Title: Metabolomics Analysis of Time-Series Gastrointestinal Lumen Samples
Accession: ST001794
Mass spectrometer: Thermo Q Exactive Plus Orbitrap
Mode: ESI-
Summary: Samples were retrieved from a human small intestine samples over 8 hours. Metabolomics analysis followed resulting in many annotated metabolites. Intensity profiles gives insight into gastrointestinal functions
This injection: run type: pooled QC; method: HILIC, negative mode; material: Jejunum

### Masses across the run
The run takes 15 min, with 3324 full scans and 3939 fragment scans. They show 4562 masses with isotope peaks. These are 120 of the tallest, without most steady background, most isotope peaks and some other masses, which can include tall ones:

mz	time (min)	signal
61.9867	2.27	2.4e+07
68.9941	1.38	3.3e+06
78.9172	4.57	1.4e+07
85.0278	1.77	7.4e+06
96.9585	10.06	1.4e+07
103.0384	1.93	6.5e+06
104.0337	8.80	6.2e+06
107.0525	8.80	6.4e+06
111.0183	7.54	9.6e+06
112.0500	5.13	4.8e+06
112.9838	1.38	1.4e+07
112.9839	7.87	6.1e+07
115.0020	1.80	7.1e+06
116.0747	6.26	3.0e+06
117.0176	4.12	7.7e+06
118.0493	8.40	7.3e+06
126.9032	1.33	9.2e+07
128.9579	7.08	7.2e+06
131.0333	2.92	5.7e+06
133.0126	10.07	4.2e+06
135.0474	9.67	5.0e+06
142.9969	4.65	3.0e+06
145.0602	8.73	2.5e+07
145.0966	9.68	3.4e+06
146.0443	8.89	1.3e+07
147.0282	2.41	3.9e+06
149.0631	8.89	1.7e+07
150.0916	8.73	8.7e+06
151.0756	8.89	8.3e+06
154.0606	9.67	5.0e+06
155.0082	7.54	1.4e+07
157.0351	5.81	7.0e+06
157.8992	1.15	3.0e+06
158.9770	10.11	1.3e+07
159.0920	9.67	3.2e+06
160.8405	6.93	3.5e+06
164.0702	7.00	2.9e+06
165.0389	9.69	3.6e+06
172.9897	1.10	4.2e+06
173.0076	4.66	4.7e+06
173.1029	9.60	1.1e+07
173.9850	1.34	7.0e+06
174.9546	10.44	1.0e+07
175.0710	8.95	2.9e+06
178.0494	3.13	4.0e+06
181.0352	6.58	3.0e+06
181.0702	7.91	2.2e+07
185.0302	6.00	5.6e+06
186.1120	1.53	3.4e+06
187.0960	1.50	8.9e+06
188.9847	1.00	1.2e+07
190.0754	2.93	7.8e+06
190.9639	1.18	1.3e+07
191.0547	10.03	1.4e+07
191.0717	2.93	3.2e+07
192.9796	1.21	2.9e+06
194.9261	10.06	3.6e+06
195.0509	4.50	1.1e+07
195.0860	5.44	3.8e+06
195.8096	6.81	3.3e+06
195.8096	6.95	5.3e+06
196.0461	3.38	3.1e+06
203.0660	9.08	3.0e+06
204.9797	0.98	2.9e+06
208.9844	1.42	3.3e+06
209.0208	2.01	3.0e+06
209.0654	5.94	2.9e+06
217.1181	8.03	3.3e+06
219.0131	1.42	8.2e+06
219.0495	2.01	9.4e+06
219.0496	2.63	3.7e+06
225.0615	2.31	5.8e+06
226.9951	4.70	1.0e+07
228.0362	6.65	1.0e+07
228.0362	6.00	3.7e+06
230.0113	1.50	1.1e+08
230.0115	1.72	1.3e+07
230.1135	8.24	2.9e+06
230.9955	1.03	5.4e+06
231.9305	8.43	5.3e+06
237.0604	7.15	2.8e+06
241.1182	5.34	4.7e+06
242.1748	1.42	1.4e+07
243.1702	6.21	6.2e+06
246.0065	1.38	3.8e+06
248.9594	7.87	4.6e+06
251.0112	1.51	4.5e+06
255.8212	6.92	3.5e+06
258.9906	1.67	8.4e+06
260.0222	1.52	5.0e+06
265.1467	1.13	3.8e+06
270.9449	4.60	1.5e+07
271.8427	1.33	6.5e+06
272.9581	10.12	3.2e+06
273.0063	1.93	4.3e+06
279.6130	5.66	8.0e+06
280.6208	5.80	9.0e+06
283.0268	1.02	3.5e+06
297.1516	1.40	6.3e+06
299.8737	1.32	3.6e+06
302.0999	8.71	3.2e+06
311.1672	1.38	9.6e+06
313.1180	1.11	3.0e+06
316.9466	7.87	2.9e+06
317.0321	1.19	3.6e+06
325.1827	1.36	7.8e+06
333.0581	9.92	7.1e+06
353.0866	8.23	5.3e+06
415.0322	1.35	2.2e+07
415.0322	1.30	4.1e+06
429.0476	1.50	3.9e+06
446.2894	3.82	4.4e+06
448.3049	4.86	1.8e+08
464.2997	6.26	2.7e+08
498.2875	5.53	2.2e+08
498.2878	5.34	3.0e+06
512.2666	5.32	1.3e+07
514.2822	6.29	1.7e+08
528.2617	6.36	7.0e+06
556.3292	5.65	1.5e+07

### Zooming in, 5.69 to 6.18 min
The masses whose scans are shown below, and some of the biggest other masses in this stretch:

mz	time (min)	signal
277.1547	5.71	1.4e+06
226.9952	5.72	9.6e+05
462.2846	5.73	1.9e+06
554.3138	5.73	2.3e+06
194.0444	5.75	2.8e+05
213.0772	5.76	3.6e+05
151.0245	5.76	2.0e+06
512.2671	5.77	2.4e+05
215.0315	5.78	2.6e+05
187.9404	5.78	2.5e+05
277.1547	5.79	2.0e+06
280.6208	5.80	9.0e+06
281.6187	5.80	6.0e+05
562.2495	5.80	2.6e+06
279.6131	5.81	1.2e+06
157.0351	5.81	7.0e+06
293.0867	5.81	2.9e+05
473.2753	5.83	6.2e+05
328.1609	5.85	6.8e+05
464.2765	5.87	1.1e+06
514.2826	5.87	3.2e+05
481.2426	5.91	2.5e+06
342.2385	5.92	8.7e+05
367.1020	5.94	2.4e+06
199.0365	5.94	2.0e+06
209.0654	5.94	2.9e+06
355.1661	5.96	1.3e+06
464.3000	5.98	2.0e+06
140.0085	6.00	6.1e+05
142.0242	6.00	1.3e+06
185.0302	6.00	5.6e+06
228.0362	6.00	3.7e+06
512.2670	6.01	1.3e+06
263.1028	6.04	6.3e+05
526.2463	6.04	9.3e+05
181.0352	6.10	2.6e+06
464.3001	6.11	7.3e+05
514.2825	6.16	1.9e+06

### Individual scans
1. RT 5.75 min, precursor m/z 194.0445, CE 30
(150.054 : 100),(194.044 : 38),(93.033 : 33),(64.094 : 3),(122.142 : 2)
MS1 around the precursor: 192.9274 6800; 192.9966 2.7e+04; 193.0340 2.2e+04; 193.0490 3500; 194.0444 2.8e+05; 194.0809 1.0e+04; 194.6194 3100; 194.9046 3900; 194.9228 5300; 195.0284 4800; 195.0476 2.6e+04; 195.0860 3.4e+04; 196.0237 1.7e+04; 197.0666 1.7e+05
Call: Likely formula C9H9NO4 ([M-H]-, ion C9H8NO4-). Confidence 0.95.
Possible structures for C9H9NO4 [M-H]- (probability):
- Salicyluric acid, O=C(O)CNC(=O)c1ccccc1O (0.27)
- m-Hydroxyhippuric acid, O=C(O)CNC(=O)c1cccc(O)c1 (0.03)
- other (0.70)
Annotated peaks:
- 194.044 C9H8NO4- precursor
- 150.054 C8H8NO2- loss of CO2
- 93.033 C6H5O- loss of C3H3NO3

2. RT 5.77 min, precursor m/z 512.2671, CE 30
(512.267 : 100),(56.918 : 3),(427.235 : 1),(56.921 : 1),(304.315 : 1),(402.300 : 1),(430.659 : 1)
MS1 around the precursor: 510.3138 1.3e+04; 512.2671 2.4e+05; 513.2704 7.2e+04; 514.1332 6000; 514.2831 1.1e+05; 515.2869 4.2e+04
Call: Ion formula probably C26H42NO7S-. A better scan would help confirm this.

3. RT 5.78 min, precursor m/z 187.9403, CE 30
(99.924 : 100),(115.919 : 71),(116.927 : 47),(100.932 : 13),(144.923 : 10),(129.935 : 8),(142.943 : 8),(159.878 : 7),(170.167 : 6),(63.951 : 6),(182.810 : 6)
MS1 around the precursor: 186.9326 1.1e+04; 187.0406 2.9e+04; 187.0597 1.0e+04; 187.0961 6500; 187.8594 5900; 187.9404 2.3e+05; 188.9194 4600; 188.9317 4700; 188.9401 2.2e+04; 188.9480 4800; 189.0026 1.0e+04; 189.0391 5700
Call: Likely inorganic or metal-containing ion. Confidence 0.80.

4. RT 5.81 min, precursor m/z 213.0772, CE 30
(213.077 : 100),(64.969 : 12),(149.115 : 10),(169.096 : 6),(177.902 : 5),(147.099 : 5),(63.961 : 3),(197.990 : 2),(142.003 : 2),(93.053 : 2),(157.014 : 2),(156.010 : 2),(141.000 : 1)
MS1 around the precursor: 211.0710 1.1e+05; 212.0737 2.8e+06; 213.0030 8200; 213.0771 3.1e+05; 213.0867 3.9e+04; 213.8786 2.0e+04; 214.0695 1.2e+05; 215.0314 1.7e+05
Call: Neutral losses: C4H8 to 157.014. Small ions: 149.115 C7H17O3-. Formula: undetermined. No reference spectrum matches.

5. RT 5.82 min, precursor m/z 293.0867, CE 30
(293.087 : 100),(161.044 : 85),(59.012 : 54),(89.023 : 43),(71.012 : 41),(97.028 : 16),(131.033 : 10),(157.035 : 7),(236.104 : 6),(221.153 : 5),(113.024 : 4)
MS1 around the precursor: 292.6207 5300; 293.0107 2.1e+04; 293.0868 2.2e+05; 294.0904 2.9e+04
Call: Likely formula C11H18O9 ([M-H]-, ion C11H17O9-). Confidence 0.95.
Annotated peaks:
- 293.087 C11H17O9- precursor
- 161.044 C6H9O5- loss of C5H8O4
- 131.033 C5H7O4- loss of C6H10O5
- 113.024 C5H5O3- loss of C6H12O6
- 97.028 C5H5O2- loss of C6H12O7
- 89.023 C3H5O3-
- 71.012 C3H3O2-
- 59.012 C2H3O2-

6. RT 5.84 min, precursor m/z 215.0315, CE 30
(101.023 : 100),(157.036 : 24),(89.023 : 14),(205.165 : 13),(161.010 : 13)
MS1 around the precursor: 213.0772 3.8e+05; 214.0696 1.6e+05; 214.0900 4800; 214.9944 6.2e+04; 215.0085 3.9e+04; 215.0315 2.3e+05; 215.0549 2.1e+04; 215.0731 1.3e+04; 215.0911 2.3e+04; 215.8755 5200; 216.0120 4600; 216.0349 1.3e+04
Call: Ion formula probably C12H7O4-. Possibly formed in the source.

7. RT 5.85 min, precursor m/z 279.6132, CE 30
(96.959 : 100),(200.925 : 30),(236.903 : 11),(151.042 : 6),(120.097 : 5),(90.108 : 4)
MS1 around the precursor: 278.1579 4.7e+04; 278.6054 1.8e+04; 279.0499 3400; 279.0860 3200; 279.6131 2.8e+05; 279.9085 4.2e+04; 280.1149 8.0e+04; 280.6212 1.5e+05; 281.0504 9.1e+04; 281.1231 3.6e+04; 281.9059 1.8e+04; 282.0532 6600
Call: Likely multiply charged ion. This ion alone may not settle the call. Confidence 0.90.

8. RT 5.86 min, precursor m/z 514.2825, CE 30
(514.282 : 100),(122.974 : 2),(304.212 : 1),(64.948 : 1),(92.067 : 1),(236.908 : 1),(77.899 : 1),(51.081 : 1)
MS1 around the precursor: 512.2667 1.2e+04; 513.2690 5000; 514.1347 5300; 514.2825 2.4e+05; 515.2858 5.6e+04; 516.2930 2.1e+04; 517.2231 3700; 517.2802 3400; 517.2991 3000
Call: Ion formula probably C26H44NO7S-. A better scan would help confirm this.

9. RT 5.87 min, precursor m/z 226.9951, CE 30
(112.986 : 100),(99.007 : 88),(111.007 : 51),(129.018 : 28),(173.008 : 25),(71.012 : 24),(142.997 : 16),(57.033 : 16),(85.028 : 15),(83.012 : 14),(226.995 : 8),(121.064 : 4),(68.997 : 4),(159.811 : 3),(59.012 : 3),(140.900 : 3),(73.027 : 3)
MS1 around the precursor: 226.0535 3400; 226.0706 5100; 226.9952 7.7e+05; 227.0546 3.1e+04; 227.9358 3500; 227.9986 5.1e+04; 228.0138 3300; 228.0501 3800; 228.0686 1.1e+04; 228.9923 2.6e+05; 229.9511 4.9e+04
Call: Likely formula C6H9ClO7 ([M-H]-, ion C6H8ClO7-). Confidence 0.81.
Possible structures (probability):
- O=C1OC(C(O)CO)C2(O)OC12O as [M+Cl]- (0.08)
- 5-[(1S)-1,2-dihydroxyethyl]-4-hydroperoxyoxolane-2,3-dione, O=C1OC(C(O)CO)C(OO)C1=O as [M+Cl]- (0.07)
- 5-[(1S)-1,2-dihydroxyethyl]-3,3-dihydroxyoxolane-2,4-dione, O=C1OC(C(O)CO)C(=O)C1(O)O as [M+Cl]- (0.06)
- O=C(O)C(O)C(O)C(Cl)C(O)C(=O)O as [M-H]- (in silico) (0.04)
- other (0.75)
Annotated peaks:
- 226.995 C6H8ClO7- precursor
- 173.008 C6H5O6-
- 142.997 C5H3O5-
- 129.018 C5H5O4- loss of CH3ClO3
- 112.986 C4HO4-
- 111.007 C5H3O3-
- 99.007 C4H3O3- loss of C2H5ClO4
- 85.028 C4H5O2- loss of C2H3ClO5
- 83.012 C4H3O2- loss of C2H5ClO5
- 71.012 C3H3O2- loss of C3H5ClO5
- 57.033 C3H5O- loss of C3H3ClO6

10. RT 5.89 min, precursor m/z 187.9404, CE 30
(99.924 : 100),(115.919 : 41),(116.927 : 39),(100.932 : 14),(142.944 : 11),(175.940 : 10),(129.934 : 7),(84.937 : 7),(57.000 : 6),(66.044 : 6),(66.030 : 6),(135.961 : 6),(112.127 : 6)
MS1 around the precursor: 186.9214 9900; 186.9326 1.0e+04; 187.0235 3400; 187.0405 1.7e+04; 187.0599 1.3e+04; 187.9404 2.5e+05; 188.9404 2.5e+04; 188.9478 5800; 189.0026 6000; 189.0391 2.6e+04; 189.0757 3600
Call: Likely inorganic or metal-containing ion. Confidence 0.80.

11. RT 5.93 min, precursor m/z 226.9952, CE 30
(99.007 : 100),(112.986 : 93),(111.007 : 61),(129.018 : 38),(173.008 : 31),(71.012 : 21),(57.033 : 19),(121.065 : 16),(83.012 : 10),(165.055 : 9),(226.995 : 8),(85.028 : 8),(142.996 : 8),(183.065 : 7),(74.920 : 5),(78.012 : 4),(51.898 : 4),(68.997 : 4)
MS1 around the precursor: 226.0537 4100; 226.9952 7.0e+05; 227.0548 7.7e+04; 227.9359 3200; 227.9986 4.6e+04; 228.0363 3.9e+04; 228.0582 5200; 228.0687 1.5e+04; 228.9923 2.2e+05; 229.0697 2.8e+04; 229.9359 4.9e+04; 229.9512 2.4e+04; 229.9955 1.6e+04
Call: Likely formula C6H9ClO7 ([M-H]-, ion C6H8ClO7-). Confidence 0.80.
Possible structures (probability):
- O=C1OC(C(O)CO)C2(O)OC12O as [M+Cl]- (0.08)
- 5-[(1S)-1,2-dihydroxyethyl]-4-hydroperoxyoxolane-2,3-dione, O=C1OC(C(O)CO)C(OO)C1=O as [M+Cl]- (0.07)
- 5-[(1S)-1,2-dihydroxyethyl]-3,3-dihydroxyoxolane-2,4-dione, O=C1OC(C(O)CO)C(=O)C1(O)O as [M+Cl]- (0.06)
- O=C(O)C(O)C(O)C(Cl)C(O)C(=O)O as [M-H]- (in silico) (0.04)
- other (0.75)
Annotated peaks:
- 226.995 C6H8ClO7- precursor
- 173.008 C6H5O6-
- 142.996 C5H3O5-
- 129.018 C5H5O4- loss of CH3ClO3
- 112.986 C4HO4-
- 111.007 C5H3O3-
- 99.007 C4H3O3- loss of C2H5ClO4
- 85.028 C4H5O2- loss of C2H3ClO5
- 83.012 C4H3O2- loss of C2H5ClO5
- 71.012 C3H3O2- loss of C3H5ClO5
- 57.033 C3H5O- loss of C3H3ClO6

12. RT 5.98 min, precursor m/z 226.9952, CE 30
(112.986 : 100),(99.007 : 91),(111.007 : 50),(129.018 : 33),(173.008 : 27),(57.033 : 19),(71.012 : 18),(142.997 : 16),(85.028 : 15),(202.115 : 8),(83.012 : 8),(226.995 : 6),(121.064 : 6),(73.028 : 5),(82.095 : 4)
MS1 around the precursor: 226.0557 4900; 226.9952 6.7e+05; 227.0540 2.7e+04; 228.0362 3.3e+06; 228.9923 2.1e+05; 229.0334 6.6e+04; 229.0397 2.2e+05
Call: Likely formula C6H9ClO7 ([M-H]-, ion C6H8ClO7-). Confidence 0.81.
Possible structures (probability):
- O=C1OC(C(O)CO)C2(O)OC12O as [M+Cl]- (0.08)
- 5-[(1S)-1,2-dihydroxyethyl]-4-hydroperoxyoxolane-2,3-dione, O=C1OC(C(O)CO)C(OO)C1=O as [M+Cl]- (0.07)
- 5-[(1S)-1,2-dihydroxyethyl]-3,3-dihydroxyoxolane-2,4-dione, O=C1OC(C(O)CO)C(=O)C1(O)O as [M+Cl]- (0.06)
- O=C(O)C(O)C(O)C(Cl)C(O)C(=O)O as [M-H]- (in silico) (0.04)
- other (0.75)
Annotated peaks:
- 226.995 C6H8ClO7- precursor
- 173.008 C6H5O6-
- 142.997 C5H3O5-
- 129.018 C5H5O4- loss of CH3ClO3
- 112.986 C4HO4-
- 111.007 C5H3O3-
- 99.007 C4H3O3- loss of C2H5ClO4
- 85.028 C4H5O2- loss of C2H3ClO5
- 83.012 C4H3O2- loss of C2H5ClO5
- 73.028 C3H5O2- loss of C3H3ClO5
- 71.012 C3H3O2- loss of C3H5ClO5
- 57.033 C3H5O- loss of C3H3ClO6

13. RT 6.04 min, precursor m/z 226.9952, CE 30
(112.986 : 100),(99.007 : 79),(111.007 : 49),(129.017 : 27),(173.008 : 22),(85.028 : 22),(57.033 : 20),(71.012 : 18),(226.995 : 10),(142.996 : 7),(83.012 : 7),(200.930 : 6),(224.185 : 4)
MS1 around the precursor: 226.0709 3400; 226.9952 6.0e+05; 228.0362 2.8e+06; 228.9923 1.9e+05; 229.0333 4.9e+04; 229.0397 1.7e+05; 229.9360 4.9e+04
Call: Likely formula C6H9ClO7 ([M-H]-, ion C6H8ClO7-). Confidence 0.81.
Possible structures (probability):
- O=C1OC(C(O)CO)C2(O)OC12O as [M+Cl]- (0.08)
- 5-[(1S)-1,2-dihydroxyethyl]-4-hydroperoxyoxolane-2,3-dione, O=C1OC(C(O)CO)C(OO)C1=O as [M+Cl]- (0.07)
- 5-[(1S)-1,2-dihydroxyethyl]-3,3-dihydroxyoxolane-2,4-dione, O=C1OC(C(O)CO)C(=O)C1(O)O as [M+Cl]- (0.06)
- O=C(O)C(O)C(O)C(Cl)C(O)C(=O)O as [M-H]- (in silico) (0.04)
- other (0.75)
Annotated peaks:
- 226.995 C6H8ClO7- precursor
- 173.008 C6H5O6-
- 142.996 C5H3O5-
- 129.017 C5H5O4- loss of CH3ClO3
- 112.986 C4HO4-
- 111.007 C5H3O3-
- 99.007 C4H3O3- loss of C2H5ClO4
- 85.028 C4H5O2- loss of C2H3ClO5
- 83.012 C4H3O2- loss of C2H5ClO5
- 71.012 C3H3O2- loss of C3H5ClO5
- 57.033 C3H5O- loss of C3H3ClO6

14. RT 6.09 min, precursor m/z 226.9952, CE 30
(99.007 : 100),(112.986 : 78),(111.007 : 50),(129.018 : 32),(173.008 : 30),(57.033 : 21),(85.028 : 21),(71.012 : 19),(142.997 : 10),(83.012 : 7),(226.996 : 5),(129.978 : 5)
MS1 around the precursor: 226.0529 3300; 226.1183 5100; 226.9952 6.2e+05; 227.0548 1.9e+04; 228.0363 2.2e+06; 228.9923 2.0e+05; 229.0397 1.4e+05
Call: Likely formula C6H9ClO7 ([M-H]-, ion C6H8ClO7-). Confidence 0.81.
Possible structures (probability):
- O=C1OC(C(O)CO)C2(O)OC12O as [M+Cl]- (0.08)
- 5-[(1S)-1,2-dihydroxyethyl]-4-hydroperoxyoxolane-2,3-dione, O=C1OC(C(O)CO)C(OO)C1=O as [M+Cl]- (0.07)
- 5-[(1S)-1,2-dihydroxyethyl]-3,3-dihydroxyoxolane-2,4-dione, O=C1OC(C(O)CO)C(=O)C1(O)O as [M+Cl]- (0.06)
- O=C(O)C(O)C(O)C(Cl)C(O)C(=O)O as [M-H]- (in silico) (0.04)
- other (0.75)
Annotated peaks:
- 226.996 C6H8ClO7- precursor
- 173.008 C6H5O6-
- 142.997 C5H3O5-
- 129.018 C5H5O4- loss of CH3ClO3
- 112.986 C4HO4-
- 111.007 C5H3O3-
- 99.007 C4H3O3- loss of C2H5ClO4
- 85.028 C4H5O2- loss of C2H3ClO5
- 83.012 C4H3O2- loss of C2H5ClO5
- 71.012 C3H3O2- loss of C3H5ClO5
- 57.033 C3H5O- loss of C3H3ClO6

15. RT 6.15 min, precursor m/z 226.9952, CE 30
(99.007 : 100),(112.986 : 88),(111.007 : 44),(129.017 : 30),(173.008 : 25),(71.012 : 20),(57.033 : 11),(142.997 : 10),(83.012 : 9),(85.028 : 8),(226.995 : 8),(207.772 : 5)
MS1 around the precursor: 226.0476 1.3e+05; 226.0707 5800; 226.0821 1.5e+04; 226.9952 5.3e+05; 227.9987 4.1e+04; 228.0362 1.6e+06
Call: Likely formula C6H9ClO7 ([M-H]-, ion C6H8ClO7-). Confidence 0.81.
Possible structures (probability):
- O=C1OC(C(O)CO)C2(O)OC12O as [M+Cl]- (0.08)
- 5-[(1S)-1,2-dihydroxyethyl]-4-hydroperoxyoxolane-2,3-dione, O=C1OC(C(O)CO)C(OO)C1=O as [M+Cl]- (0.07)
- 5-[(1S)-1,2-dihydroxyethyl]-3,3-dihydroxyoxolane-2,4-dione, O=C1OC(C(O)CO)C(=O)C1(O)O as [M+Cl]- (0.06)
- O=C(O)C(O)C(O)C(Cl)C(O)C(=O)O as [M-H]- (in silico) (0.04)
- other (0.75)
Annotated peaks:
- 226.995 C6H8ClO7- precursor
- 173.008 C6H5O6-
- 142.997 C5H3O5-
- 129.017 C5H5O4- loss of CH3ClO3
- 112.986 C4HO4-
- 111.007 C5H3O3-
- 99.007 C4H3O3- loss of C2H5ClO4
- 85.028 C4H5O2- loss of C2H3ClO5
- 83.012 C4H3O2- loss of C2H5ClO5
- 71.012 C3H3O2- loss of C3H5ClO5
- 57.033 C3H5O- loss of C3H3ClO6

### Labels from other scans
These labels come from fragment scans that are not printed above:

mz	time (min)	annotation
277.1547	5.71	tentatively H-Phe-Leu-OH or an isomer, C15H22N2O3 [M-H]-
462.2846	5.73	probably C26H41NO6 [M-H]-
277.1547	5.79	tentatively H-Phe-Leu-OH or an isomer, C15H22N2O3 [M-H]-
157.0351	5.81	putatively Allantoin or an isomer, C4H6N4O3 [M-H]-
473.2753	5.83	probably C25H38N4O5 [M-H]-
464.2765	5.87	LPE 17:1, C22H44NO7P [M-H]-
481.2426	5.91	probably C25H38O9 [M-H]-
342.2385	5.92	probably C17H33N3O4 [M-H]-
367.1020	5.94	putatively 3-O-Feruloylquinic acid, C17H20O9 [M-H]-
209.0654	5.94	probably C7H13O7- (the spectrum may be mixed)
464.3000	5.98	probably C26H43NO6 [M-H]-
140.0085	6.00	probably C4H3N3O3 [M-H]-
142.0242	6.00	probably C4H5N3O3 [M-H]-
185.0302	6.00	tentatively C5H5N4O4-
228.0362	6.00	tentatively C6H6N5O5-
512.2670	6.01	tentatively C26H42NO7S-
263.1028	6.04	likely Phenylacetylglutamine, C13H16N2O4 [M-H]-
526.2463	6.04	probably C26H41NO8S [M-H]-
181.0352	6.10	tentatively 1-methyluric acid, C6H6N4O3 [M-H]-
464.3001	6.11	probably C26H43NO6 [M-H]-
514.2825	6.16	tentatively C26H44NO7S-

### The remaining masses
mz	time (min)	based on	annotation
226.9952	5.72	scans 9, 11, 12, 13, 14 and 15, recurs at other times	probably C6H9ClO7 [M-H]- (perhaps background, or a peak's tail)
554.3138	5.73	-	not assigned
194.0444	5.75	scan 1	probably C9H9NO4 [M-H]-
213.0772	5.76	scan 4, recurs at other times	not assigned (perhaps background, or a peak's tail)
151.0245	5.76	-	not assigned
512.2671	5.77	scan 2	tentatively C26H42NO7S-
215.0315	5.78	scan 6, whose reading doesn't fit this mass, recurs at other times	not assigned (perhaps background, or a peak's tail)
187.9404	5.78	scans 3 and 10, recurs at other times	probably an inorganic or metal-containing ion (perhaps background, or a peak's tail)
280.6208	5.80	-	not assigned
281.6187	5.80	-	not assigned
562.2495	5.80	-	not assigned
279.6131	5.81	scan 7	probably a multiply charged ion
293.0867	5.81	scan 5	probably C11H18O9 [M-H]-
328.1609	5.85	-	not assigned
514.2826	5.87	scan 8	tentatively C26H44NO7S-
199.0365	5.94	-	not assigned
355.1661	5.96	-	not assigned